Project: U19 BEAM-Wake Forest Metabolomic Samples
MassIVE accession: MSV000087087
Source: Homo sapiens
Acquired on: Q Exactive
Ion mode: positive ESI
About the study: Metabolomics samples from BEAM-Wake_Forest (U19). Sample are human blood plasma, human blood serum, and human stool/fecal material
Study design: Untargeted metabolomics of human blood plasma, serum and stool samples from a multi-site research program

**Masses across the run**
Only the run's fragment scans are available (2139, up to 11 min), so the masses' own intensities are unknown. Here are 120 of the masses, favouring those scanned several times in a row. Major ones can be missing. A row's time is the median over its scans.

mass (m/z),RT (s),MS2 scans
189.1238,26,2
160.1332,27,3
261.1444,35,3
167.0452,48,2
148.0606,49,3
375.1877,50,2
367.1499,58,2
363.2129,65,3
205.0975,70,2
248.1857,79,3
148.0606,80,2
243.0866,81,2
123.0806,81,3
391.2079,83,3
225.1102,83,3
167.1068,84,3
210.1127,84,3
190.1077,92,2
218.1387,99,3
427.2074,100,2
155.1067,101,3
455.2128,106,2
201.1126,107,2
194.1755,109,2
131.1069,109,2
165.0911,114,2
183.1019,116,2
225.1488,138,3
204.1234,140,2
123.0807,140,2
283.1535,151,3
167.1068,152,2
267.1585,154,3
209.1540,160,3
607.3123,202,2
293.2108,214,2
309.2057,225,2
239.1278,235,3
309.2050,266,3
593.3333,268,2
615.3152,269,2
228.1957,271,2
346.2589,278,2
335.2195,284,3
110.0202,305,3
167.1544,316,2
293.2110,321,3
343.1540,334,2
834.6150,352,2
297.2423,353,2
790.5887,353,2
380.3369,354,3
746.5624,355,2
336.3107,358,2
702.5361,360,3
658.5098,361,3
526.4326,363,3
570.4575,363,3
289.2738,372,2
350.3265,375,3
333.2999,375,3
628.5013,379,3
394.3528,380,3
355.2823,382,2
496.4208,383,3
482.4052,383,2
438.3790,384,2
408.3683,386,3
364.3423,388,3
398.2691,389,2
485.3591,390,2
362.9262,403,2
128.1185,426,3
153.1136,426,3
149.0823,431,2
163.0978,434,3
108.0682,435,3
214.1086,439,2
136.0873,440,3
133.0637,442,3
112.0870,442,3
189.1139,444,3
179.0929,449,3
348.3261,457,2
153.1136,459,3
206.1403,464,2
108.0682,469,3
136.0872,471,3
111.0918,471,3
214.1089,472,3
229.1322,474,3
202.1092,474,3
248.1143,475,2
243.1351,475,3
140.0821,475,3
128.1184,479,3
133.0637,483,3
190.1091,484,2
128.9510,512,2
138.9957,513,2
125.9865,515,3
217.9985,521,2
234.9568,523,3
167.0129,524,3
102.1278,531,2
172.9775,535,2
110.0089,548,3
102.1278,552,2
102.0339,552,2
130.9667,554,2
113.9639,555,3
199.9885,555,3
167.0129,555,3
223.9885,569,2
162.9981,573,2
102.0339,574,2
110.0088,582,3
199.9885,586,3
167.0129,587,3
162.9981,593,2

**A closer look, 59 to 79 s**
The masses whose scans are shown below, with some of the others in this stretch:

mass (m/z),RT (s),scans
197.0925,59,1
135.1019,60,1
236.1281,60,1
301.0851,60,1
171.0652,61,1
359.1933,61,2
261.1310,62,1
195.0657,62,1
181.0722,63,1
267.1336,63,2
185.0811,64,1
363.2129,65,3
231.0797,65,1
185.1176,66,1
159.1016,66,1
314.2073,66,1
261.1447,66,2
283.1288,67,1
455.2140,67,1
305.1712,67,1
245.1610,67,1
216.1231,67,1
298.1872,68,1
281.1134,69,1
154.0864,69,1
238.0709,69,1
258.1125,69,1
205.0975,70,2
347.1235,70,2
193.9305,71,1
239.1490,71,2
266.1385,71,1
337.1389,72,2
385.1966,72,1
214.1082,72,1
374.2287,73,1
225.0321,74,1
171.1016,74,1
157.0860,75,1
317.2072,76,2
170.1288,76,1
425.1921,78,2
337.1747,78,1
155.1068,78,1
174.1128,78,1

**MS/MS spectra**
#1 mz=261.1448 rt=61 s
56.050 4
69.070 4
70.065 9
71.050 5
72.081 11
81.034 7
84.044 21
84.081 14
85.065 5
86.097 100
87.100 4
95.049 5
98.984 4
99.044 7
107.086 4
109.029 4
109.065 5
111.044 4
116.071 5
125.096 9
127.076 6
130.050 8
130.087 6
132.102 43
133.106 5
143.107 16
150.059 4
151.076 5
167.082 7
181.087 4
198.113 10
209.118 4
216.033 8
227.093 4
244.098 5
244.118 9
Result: Likely formula C11H20N2O5 ([M+H]+, ion C11H21N2O5+).
Assigned peaks: 56.050 C3H6N+ | 69.070 C5H9+ | 70.065 C4H8N+ | 71.050 C4H7O+ | 72.081 C4H10N+ | 81.034 C5H5O+ | 84.044 C4H6NO+ | 84.081 C5H10N+ | 85.065 C5H9O+ | 86.097 C5H12N+ | 95.049 C6H7O+ | 99.044 C5H7O2+ | 107.086 C8H11+ | 109.029 C6H5O2+ | 109.065 C7H9O+ | 111.044 C6H7O2+ | 116.071 C5H10NO2+ | 125.096 C8H13O+ | 127.076 C7H11O2+ | 130.050 C5H8NO3+ | 130.087 C6H12NO2+ | 132.102 C6H14NO2+ | 143.107 C8H15O2+ | 151.076 C9H11O2+ | 167.082 C8H11N2O2+ | 198.113 C10H16NO3+ (loss of CH5NO2) | 244.118 C11H18NO5+ (loss of NH3)

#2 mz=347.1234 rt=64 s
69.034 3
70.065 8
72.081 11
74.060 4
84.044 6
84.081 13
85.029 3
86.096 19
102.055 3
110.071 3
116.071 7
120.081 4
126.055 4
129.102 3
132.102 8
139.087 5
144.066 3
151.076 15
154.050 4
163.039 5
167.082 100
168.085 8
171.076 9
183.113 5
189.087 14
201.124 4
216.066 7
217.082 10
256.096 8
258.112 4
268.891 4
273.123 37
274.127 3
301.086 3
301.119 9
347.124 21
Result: Likely formula C17H18N2O6 ([M+H]+, ion C17H19N2O6+).
Assigned peaks: 70.065 C4H8N+ | 72.081 C4H10N+ | 84.044 C4H6NO+ | 84.081 C5H10N+ | 86.096 C5H12N+ | 116.071 C5H10NO2+ | 139.087 C7H11N2O+ | 151.076 C9H11O2+ | 163.039 C9H7O3+ | 167.082 C8H11N2O2+ | 171.076 C7H11N2O3+ | 183.113 C9H15N2O2+ | 189.087 C7H13N2O4+ | 216.066 C12H10NO3+ | 217.082 C8H13N2O5+ | 256.096 C15H14NO3+ (loss of C2H5NO3) | 273.123 C15H17N2O3+ (loss of C2H2O3) | 301.119 C16H17N2O4+ (loss of CH2O2) | 347.124 precursor

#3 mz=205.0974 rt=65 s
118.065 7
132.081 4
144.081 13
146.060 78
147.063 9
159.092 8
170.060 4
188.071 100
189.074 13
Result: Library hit: Tryptophan; C11H12N2O2; [M+H]+; C(=O)(O)C(N)Cc1c[nH]c2ccccc12. The isomer O=C(O)CNCc1c[nH]c2ccccc12 fits about as well.
Assigned peaks: 118.065 C8H8N+ (loss of C3H5NO2) | 132.081 C9H10N+ (loss of C2H3NO2) | 144.081 C10H10N+ (loss of CH3NO2) | 146.060 C9H8NO+ (loss of C2H5NO) | 159.092 C10H11N2+ (loss of CH2O2) | 170.060 C11H8NO+ (loss of H2O + NH3) | 188.071 C11H10NO2+ (loss of NH3)

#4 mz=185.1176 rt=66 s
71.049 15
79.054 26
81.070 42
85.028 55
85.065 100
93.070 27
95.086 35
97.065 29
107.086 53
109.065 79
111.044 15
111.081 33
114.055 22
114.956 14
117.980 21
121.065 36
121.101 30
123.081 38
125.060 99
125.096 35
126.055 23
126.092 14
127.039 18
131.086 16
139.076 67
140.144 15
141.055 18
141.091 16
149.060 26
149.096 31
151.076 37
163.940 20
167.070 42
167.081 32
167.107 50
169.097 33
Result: Composition C10H17O3+; not identified further.
Assigned peaks: 71.049 C4H7O+ | 79.054 C6H7+ | 81.070 C6H9+ | 85.028 C4H5O2+ | 85.065 C5H9O+ | 93.070 C7H9+ (loss of C3H8O3) | 95.086 C7H11+ (loss of C3H6O3) | 97.065 C6H9O+ (loss of C4H8O2) | 107.086 C8H11+ (loss of C2H6O3) | 109.065 C7H9O+ (loss of C3H8O2) | 111.044 C6H7O2+ (loss of C4H10O) | 111.081 C7H11O+ (loss of C3H6O2) | 121.065 C8H9O+ | 121.101 C9H13+ (loss of CH2O2 + H2O) | 123.081 C8H11O+ (loss of C2H6O2) | 125.060 C7H9O2+ (loss of C3H8O) | 125.096 C8H13O+ (loss of C2H4O2) | 127.039 C6H7O3+ (loss of C4H10) | 131.086 C10H11+ (loss of 3 H2O) | 139.076 C8H11O2+ (loss of C2H6O) | 141.055 C7H9O3+ (loss of C3H8) | 141.091 C8H13O2+ (loss of C2H4O) | 149.096 C10H13O+ (loss of 2 H2O) | 151.076 C9H11O2+ | 167.107 C10H15O2+ (loss of H2O)

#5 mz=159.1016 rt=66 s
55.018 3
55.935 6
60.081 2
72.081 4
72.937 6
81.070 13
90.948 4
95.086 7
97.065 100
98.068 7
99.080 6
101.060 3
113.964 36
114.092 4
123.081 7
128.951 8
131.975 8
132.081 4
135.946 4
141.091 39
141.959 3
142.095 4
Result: Likely formula C8H14O3 ([M+H]+, ion C8H15O3+).
Assigned peaks: 81.070 C6H9+ (loss of C2H6O3) | 95.086 C7H11+ (loss of CH2O2 + H2O) | 97.065 C6H9O+ (loss of C2H6O2) | 99.080 C6H11O+ (loss of C2H4O2) | 123.081 C8H11O+ (loss of 2 H2O) | 141.091 C8H13O2+ (loss of H2O)

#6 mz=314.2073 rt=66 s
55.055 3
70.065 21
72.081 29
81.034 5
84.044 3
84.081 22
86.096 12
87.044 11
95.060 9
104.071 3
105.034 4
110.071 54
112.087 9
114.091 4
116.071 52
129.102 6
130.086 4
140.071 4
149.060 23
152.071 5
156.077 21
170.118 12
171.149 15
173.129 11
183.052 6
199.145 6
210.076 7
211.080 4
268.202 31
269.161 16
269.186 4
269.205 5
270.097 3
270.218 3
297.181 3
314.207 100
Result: Likely formula C15H27N3O4 ([M+H]+, ion C15H28N3O4+).
Possible structures for C15H27N3O4 [M+H]+ (probability): Val-Val-Pro, CC(C)C(N)C(=O)NC(C(=O)N1CCCC1C(=O)O)C(C)C: 16% | something else: 84%
Assigned peaks: 55.055 C4H7+ | 70.065 C4H8N+ | 72.081 C4H10N+ | 81.034 C5H5O+ | 84.044 C4H6NO+ | 84.081 C5H10N+ | 86.096 C5H12N+ | 87.044 C4H7O2+ | 95.060 C5H7N2+ | 104.071 C4H10NO2+ | 105.034 C7H5O+ | 110.071 C5H8N3+ | 112.087 C5H10N3+ | 114.091 C6H12NO+ | 116.071 C5H10NO2+ | 129.102 C6H13N2O+ | 130.086 C6H12NO2+ | 140.071 C7H10NO2+ | 149.060 C9H9O2+ | 152.071 C8H10NO2+ | 156.077 C6H10N3O2+ | 170.118 C9H16NO2+ | 171.149 C9H19N2O+ | 173.129 C8H17N2O2+ | 199.145 C10H19N2O2+ | 268.202 C14H26N3O2+ (loss of CH2O2) | 269.186 C14H25N2O3+ (loss of CH3NO) | 270.218 C14H28N3O2+ (loss of CO2) | 297.181 C15H25N2O4+ (loss of NH3) | 314.207 precursor

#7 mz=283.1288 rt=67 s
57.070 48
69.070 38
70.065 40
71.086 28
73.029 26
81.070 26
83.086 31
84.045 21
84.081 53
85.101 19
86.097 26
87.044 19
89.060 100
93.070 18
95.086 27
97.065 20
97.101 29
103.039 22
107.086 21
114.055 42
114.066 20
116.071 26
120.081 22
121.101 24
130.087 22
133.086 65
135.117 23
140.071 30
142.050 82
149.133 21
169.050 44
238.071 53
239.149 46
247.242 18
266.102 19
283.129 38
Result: Likely formula C13H15NO5 ([M+NH4]+, ion C13H19N2O5+). Class: Carboxylic acids and derivatives.
Assigned peaks: 57.070 C4H9+ | 69.070 C5H9+ | 70.065 C4H8N+ | 71.086 C5H11+ | 73.029 C3H5O2+ | 81.070 C6H9+ | 83.086 C6H11+ | 84.045 C4H6NO+ | 84.081 C5H10N+ | 85.101 C6H13+ | 86.097 C5H12N+ | 87.044 C4H7O2+ | 89.060 C4H9O2+ | 93.070 C7H9+ | 95.086 C7H11+ | 97.065 C6H9O+ | 97.101 C7H13+ | 103.039 C4H7O3+ | 107.086 C8H11+ | 114.055 C5H8NO2+ | 116.071 C5H10NO2+ | 120.081 C8H10N+ | 121.101 C9H13+ | 130.087 C6H12NO2+ | 133.086 C6H13O3+ | 135.117 C10H15+ | 140.071 C7H10NO2+ | 142.050 C6H8NO3+ | 149.133 C11H17+ | 169.050 C8H9O4+ | 238.071 C11H12NO5+ (loss of C2H7N) | 266.102 C13H16NO5+ (loss of NH3) | 283.129 precursor

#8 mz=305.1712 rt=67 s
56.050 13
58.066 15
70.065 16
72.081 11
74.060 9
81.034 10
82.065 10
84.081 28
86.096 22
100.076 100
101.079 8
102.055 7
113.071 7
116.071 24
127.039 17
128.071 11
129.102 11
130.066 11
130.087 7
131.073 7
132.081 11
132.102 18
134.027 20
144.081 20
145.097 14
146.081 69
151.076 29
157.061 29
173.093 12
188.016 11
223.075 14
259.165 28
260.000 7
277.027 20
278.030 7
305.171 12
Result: Likely formula C13H24N2O6 ([M+H]+, ion C13H25N2O6+). Class: Carboxylic acids and derivatives.
Possible structures for C13H24N2O6 [M+H]+ (probability): CCC(C)C(NC(=O)C(NC(C)C(=O)O)C(C)O)C(=O)O (in silico): 5% | CCC(C)C(NC(=O)C(C)NC(C(=O)O)C(C)O)C(=O)O (in silico): 5% | something else: 90%
Assigned peaks: 56.050 C3H6N+ | 58.066 C3H8N+ | 70.065 C4H8N+ | 72.081 C4H10N+ | 74.060 C3H8NO+ | 81.034 C5H5O+ | 82.065 C5H8N+ | 84.081 C5H10N+ | 86.096 C5H12N+ | 100.076 C5H10NO+ | 102.055 C4H8NO2+ | 113.071 C5H9N2O+ | 116.071 C5H10NO2+ | 127.039 C6H7O3+ | 128.071 C6H10NO2+ | 129.102 C6H13N2O+ | 130.066 C9H8N+ | 130.087 C6H12NO2+ | 132.081 C9H10N+ | 132.102 C6H14NO2+ | 144.081 C10H10N+ | 145.097 C6H13N2O2+ | 146.081 C6H12NO3+ | 151.076 C9H11O2+ | 157.061 C6H9N2O3+ | 173.093 C7H13N2O3+ | 259.165 C12H23N2O4+ (loss of CH2O2) | 305.171 precursor

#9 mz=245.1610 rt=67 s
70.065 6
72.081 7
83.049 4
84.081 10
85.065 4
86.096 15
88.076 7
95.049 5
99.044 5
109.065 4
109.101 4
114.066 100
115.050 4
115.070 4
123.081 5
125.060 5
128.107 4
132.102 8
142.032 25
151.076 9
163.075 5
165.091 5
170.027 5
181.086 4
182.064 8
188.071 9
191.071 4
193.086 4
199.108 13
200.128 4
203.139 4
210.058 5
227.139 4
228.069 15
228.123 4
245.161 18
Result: Likely formula C10H20N4O3 ([M+H]+, ion C10H21N4O3+). Class: Carboxylic acids and derivatives.
Possible structures for C10H20N4O3 [M+H]+ (probability): CCC(C)C(NC(=O)CN(C)C(=N)N)C(=O)O: 15% | CC(C)CC(NC(=O)CN(C)C(=N)N)C(=O)O: 11% | something else: 74%
Assigned peaks: 70.065 C4H8N+ | 72.081 C4H10N+ | 84.081 C5H10N+ | 86.096 C5H12N+ | 88.076 C4H10NO+ | 95.049 C6H7O+ | 99.044 C5H7O2+ | 109.065 C7H9O+ | 114.066 C4H8N3O+ | 115.050 C4H7N2O2+ | 123.081 C8H11O+ | 125.060 C7H9O2+ | 132.102 C6H14NO2+ | 199.108 C9H15N2O3+ (loss of CH6N2) | 203.139 C9H19N2O3+ (loss of CH2N2) | 245.161 precursor

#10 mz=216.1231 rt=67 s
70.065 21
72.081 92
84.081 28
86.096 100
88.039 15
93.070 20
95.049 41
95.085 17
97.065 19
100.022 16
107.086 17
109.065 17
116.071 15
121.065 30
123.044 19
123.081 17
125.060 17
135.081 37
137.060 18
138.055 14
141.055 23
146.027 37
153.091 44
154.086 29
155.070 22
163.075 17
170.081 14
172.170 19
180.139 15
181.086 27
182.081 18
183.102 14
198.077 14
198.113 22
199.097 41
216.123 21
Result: Composition C10H18NO4+; not identified further.
Assigned peaks: 93.070 C7H9+ | 95.049 C6H7O+ | 95.085 C7H11+ | 97.065 C6H9O+ | 107.086 C8H11+ | 109.065 C7H9O+ | 121.065 C8H9O+ | 123.044 C7H7O2+ | 123.081 C8H11O+ (loss of C2H7NO3) | 125.060 C7H9O2+ (loss of C3H9NO2) | 135.081 C9H11O+ | 137.060 C8H9O2+ | 141.055 C7H9O3+ (loss of C3H9NO) | 153.091 C9H13O2+ (loss of CH5NO2) | 154.086 C8H12NO2+ (loss of C2H6O2) | 155.070 C8H11O3+ (loss of C2H7NO) | 163.075 C10H11O2+ (loss of 2 H2O + NH3) | 170.081 C8H12NO3+ (loss of C2H6O) | 181.086 C10H13O3+ (loss of H2O + NH3) | 182.081 C9H12NO3+ | 198.113 C10H16NO3+ (loss of H2O) | 199.097 C10H15O4+ (loss of NH3) | 216.123 precursor

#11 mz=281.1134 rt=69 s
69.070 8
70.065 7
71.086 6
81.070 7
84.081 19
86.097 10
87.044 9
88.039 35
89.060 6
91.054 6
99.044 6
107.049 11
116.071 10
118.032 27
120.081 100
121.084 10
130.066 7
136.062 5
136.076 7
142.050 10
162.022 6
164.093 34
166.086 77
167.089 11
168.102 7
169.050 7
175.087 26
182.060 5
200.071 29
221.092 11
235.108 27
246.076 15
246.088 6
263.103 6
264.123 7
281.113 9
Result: Tentative: Asp-Phe (C13H16N2O5, [M+H]+), c1(CC(NC(=O)C(N)CC(=O)O)C(=O)O)ccccc1, or a close isomer.
Assigned peaks: 88.039 C3H6NO2+ | 91.054 C7H7+ | 107.049 C7H7O+ | 120.081 C8H10N+ | 130.066 C9H8N+ | 166.086 C9H12NO2+ | 175.087 C10H11N2O+ | 182.060 C12H8NO+ | 200.071 C12H10NO2+ | 221.092 C11H13N2O3+ (loss of C2H4O2) | 235.108 C12H15N2O3+ (loss of CH2O2) | 246.076 C13H12NO4+ (loss of H2O + NH3) | 263.103 C13H15N2O4+ (loss of H2O) | 281.113 precursor

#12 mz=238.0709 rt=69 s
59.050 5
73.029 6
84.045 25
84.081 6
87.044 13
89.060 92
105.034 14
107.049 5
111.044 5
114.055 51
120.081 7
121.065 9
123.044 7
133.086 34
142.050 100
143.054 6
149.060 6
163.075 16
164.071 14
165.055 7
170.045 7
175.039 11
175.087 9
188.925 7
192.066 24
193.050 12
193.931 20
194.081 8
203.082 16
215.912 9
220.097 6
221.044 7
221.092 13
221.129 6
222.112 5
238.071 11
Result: Composition C11H12NO5+; not identified further. Class: Carboxylic acids and derivatives.
Assigned peaks: 59.050 C3H7O+ | 73.029 C3H5O2+ | 84.045 C4H6NO+ | 87.044 C4H7O2+ | 105.034 C7H5O+ | 107.049 C7H7O+ | 111.044 C6H7O2+ | 114.055 C5H8NO2+ | 120.081 C8H10N+ | 121.065 C8H9O+ | 123.044 C7H7O2+ | 142.050 C6H8NO3+ (loss of C5H4O2) | 149.060 C9H9O2+ (loss of C2H3NO3) | 163.075 C10H11O2+ (loss of CHNO3) | 164.071 C9H10NO2+ (loss of C2H2O3) | 165.055 C9H9O3+ (loss of C2H3NO2) | 170.045 C7H8NO4+ (loss of C4H4O) | 175.039 C10H7O3+ (loss of CH5NO2) | 192.066 C10H10NO3+ (loss of CH2O2) | 193.050 C10H9O4+ (loss of CH3NO) | 194.081 C10H12NO3+ (loss of CO2) | 221.044 C11H9O5+ (loss of NH3) | 238.071 precursor

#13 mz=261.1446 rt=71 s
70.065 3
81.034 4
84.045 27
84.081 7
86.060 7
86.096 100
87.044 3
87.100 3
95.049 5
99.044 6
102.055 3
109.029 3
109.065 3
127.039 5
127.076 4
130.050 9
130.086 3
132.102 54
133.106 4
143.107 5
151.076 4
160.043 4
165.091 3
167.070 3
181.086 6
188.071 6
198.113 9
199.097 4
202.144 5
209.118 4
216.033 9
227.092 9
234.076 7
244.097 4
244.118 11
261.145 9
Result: Tentative: gamma-Glutamylleucine (C11H20N2O5, [M+H]+), C(=O)(CCC(N)C(=O)O)NC(CC(C)C)C(=O)O, or a close isomer.
Assigned peaks: 84.045 C4H6NO+ | 86.060 C4H8NO+ | 86.096 C5H12N+ | 102.055 C4H8NO2+ | 130.050 C5H8NO3+ | 132.102 C6H14NO2+ | 198.113 C10H16NO3+ (loss of CH5NO2) | 244.118 C11H18NO5+ (loss of NH3) | 261.145 precursor

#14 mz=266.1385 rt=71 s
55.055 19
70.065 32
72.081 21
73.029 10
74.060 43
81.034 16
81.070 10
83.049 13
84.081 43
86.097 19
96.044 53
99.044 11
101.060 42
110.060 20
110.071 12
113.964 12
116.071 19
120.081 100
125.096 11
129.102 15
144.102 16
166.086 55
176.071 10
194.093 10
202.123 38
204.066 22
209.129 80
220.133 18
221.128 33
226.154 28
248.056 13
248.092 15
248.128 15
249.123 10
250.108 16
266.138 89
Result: Composition C14H20NO4+; not identified further. Class: Carboxylic acids and derivatives.
Assigned peaks: 55.055 C4H7+ | 70.065 C4H8N+ | 72.081 C4H10N+ | 73.029 C3H5O2+ | 74.060 C3H8NO+ | 81.034 C5H5O+ | 81.070 C6H9+ | 83.049 C5H7O+ | 84.081 C5H10N+ | 86.097 C5H12N+ | 96.044 C5H6NO+ | 99.044 C5H7O2+ | 101.060 C5H9O2+ | 110.060 C6H8NO+ | 116.071 C5H10NO2+ | 120.081 C8H10N+ | 125.096 C8H13O+ | 144.102 C7H14NO2+ | 166.086 C9H12NO2+ | 176.071 C10H10NO2+ (loss of C4H10O2) | 202.123 C13H16NO+ (loss of CH2O2 + H2O) | 204.066 C11H10NO3+ | 220.133 C13H18NO2+ (loss of CH2O2) | 248.128 C14H18NO3+ (loss of H2O) | 250.108 C13H16NO4+ (loss of CH4) | 266.138 precursor

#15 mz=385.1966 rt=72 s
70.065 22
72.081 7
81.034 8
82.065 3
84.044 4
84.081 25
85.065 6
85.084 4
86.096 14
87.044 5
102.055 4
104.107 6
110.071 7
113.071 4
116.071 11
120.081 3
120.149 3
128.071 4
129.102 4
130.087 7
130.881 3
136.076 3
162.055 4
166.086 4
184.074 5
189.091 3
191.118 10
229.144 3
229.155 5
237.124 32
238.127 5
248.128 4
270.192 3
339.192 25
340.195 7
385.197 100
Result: Best formula C18H28N2O7 as [M+H]+; not identified further.
Assigned peaks: 70.065 C4H8N+ | 72.081 C4H10N+ | 81.034 C5H5O+ | 82.065 C5H8N+ | 84.044 C4H6NO+ | 84.081 C5H10N+ | 85.065 C5H9O+ | 86.096 C5H12N+ | 87.044 C4H7O2+ | 102.055 C4H8NO2+ | 104.107 C5H14NO+ | 113.071 C5H9N2O+ | 116.071 C5H10NO2+ | 120.081 C8H10N+ | 128.071 C6H10NO2+ | 129.102 C6H13N2O+ | 130.087 C6H12NO2+ | 136.076 C8H10NO+ | 162.055 C9H8NO2+ | 166.086 C9H12NO2+ | 189.091 C12H13O2+ | 191.118 C11H15N2O+ | 229.144 C12H21O4+ | 229.155 C11H21N2O3+ | 237.124 C12H17N2O3+ | 248.128 C14H18NO3+ | 339.192 C17H27N2O5+ (loss of CH2O2) | 385.197 precursor

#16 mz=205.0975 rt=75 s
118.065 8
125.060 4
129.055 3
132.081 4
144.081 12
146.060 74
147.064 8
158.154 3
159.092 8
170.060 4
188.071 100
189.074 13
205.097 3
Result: [M+H]+ of Tryptophan (C11H12N2O2); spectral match. NC(Cc1c[nH]c2ccccc12)C(=O)O Alternative with the same formula: O=C(O)CNCc1c[nH]c2ccccc12.
Assigned peaks: 118.065 C8H8N+ (loss of C3H5NO2) | 132.081 C9H10N+ (loss of C2H3NO2) | 144.081 C10H10N+ (loss of CH3NO2) | 146.060 C9H8NO+ (loss of C2H5NO) | 159.092 C10H11N2+ (loss of CH2O2) | 170.060 C11H8NO+ (loss of H2O + NH3) | 188.071 C11H10NO2+ (loss of NH3) | 205.097 precursor

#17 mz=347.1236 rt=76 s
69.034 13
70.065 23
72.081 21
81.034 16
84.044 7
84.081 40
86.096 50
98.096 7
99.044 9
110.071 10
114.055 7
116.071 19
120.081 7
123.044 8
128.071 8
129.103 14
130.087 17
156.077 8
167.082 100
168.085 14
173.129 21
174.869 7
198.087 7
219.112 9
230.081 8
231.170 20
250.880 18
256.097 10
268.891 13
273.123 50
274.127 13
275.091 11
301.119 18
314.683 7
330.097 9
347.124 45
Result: Ion formula probably C17H19N2O6+.
Assigned peaks: 69.034 C4H5O+ | 70.065 C4H8N+ | 72.081 C4H10N+ | 81.034 C5H5O+ | 84.044 C4H6NO+ | 84.081 C5H10N+ | 86.096 C5H12N+ | 98.096 C6H12N+ | 99.044 C5H7O2+ | 114.055 C5H8NO2+ | 116.071 C5H10NO2+ | 120.081 C8H10N+ | 123.044 C7H7O2+ | 128.071 C6H10NO2+ | 129.103 C6H13N2O+ | 130.087 C6H12NO2+ | 167.082 C8H11N2O2+ | 219.112 C12H15N2O2+ | 230.081 C13H12NO3+ | 256.097 C15H14NO3+ (loss of C2H5NO3) | 273.123 C15H17N2O3+ (loss of C2H2O3) | 275.091 C15H15O5+ (loss of C2H4N2O) | 301.119 C16H17N2O4+ (loss of CH2O2) | 330.097 C17H16NO6+ (loss of NH3) | 347.124 precursor

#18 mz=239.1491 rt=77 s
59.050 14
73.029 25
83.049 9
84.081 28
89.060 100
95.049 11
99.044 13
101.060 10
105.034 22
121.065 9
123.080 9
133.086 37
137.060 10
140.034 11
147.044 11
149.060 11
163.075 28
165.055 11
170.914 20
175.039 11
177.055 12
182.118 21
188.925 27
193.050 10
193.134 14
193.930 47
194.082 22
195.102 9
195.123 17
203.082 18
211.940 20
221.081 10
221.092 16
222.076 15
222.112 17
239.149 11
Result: Small ions: 133.086 C6H13O3+, 89.060 C4H9O2+, 84.081 C5H10N+, 59.050 C3H7O+. Possible markers: 133.086 (polyethylene glycol unit), 89.060 (polyethylene glycol unit), 84.081 (lysine or pipecolate immonium). Formula: undetermined. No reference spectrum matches.

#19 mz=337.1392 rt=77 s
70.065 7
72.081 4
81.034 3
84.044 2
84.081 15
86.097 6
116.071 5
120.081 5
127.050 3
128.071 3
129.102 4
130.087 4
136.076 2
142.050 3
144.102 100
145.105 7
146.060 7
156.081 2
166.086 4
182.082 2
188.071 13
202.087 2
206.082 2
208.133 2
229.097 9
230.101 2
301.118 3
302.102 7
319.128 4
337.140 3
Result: Likely formula C16H20N2O6 ([M+H]+, ion C16H21N2O6+).
Assigned peaks: 70.065 C4H8N+ | 72.081 C4H10N+ | 84.081 C5H10N+ | 86.097 C5H12N+ | 116.071 C5H10NO2+ | 120.081 C8H10N+ | 130.087 C6H12NO2+ | 144.102 C7H14NO2+ | 146.060 C9H8NO+ | 188.071 C11H10NO2+ | 229.097 C13H13N2O2+ | 302.102 C16H16NO5+ (loss of H2O + NH3) | 319.128 C16H19N2O5+ (loss of H2O) | 337.140 precursor

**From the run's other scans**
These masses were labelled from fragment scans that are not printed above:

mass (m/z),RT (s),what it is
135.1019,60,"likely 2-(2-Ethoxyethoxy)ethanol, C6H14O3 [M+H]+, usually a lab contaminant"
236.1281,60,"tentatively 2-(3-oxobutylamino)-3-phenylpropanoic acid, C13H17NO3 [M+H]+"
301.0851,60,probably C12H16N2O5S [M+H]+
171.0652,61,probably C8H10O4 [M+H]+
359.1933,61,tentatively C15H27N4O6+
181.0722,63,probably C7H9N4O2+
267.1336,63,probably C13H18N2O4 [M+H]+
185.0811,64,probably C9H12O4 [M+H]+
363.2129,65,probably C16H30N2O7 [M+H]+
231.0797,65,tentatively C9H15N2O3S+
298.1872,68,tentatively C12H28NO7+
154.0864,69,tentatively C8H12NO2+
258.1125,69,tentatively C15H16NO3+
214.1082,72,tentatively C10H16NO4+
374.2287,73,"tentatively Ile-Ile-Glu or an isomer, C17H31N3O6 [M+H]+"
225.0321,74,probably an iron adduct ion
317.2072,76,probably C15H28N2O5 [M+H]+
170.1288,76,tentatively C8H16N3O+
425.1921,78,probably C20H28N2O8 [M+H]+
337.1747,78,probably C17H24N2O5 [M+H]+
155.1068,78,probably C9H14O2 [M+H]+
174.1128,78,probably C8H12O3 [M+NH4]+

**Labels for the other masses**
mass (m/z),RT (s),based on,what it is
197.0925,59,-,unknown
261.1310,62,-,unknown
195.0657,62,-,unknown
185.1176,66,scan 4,C10H17O3+
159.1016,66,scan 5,probably C8H14O3 [M+H]+
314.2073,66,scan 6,probably C15H27N3O4 [M+H]+
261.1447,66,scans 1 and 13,"tentatively gamma-Glutamylleucine or an isomer, C11H20N2O5 [M+H]+"
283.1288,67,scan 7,probably C13H15NO5 [M+NH4]+
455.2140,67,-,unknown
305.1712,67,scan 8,probably C13H24N2O6 [M+H]+
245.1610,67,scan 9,probably C10H20N4O3 [M+H]+
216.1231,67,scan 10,C10H18NO4+
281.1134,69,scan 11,"tentatively Asp-Phe or an isomer, C13H16N2O5 [M+H]+"
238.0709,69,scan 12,C11H12NO5+
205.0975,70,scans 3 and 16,"putatively Tryptophan or an isomer, C11H12N2O2 [M+H]+"
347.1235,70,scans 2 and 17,probably C17H18N2O6 [M+H]+
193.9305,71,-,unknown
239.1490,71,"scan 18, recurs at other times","unknown (perhaps background, or a peak's tail)"
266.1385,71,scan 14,C14H20NO4+
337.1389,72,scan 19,probably C16H20N2O6 [M+H]+
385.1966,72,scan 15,probably C18H28N2O7 [M+H]+
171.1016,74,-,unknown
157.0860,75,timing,probably [M+H]+ of the molecule that gives 174.1128 (C8H12O3)

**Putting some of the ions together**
- At 78 s, 2 masses probably come from one molecule, C8H12O3: 174.1128 [M+NH4]+ and 157.0860 [M+H]+.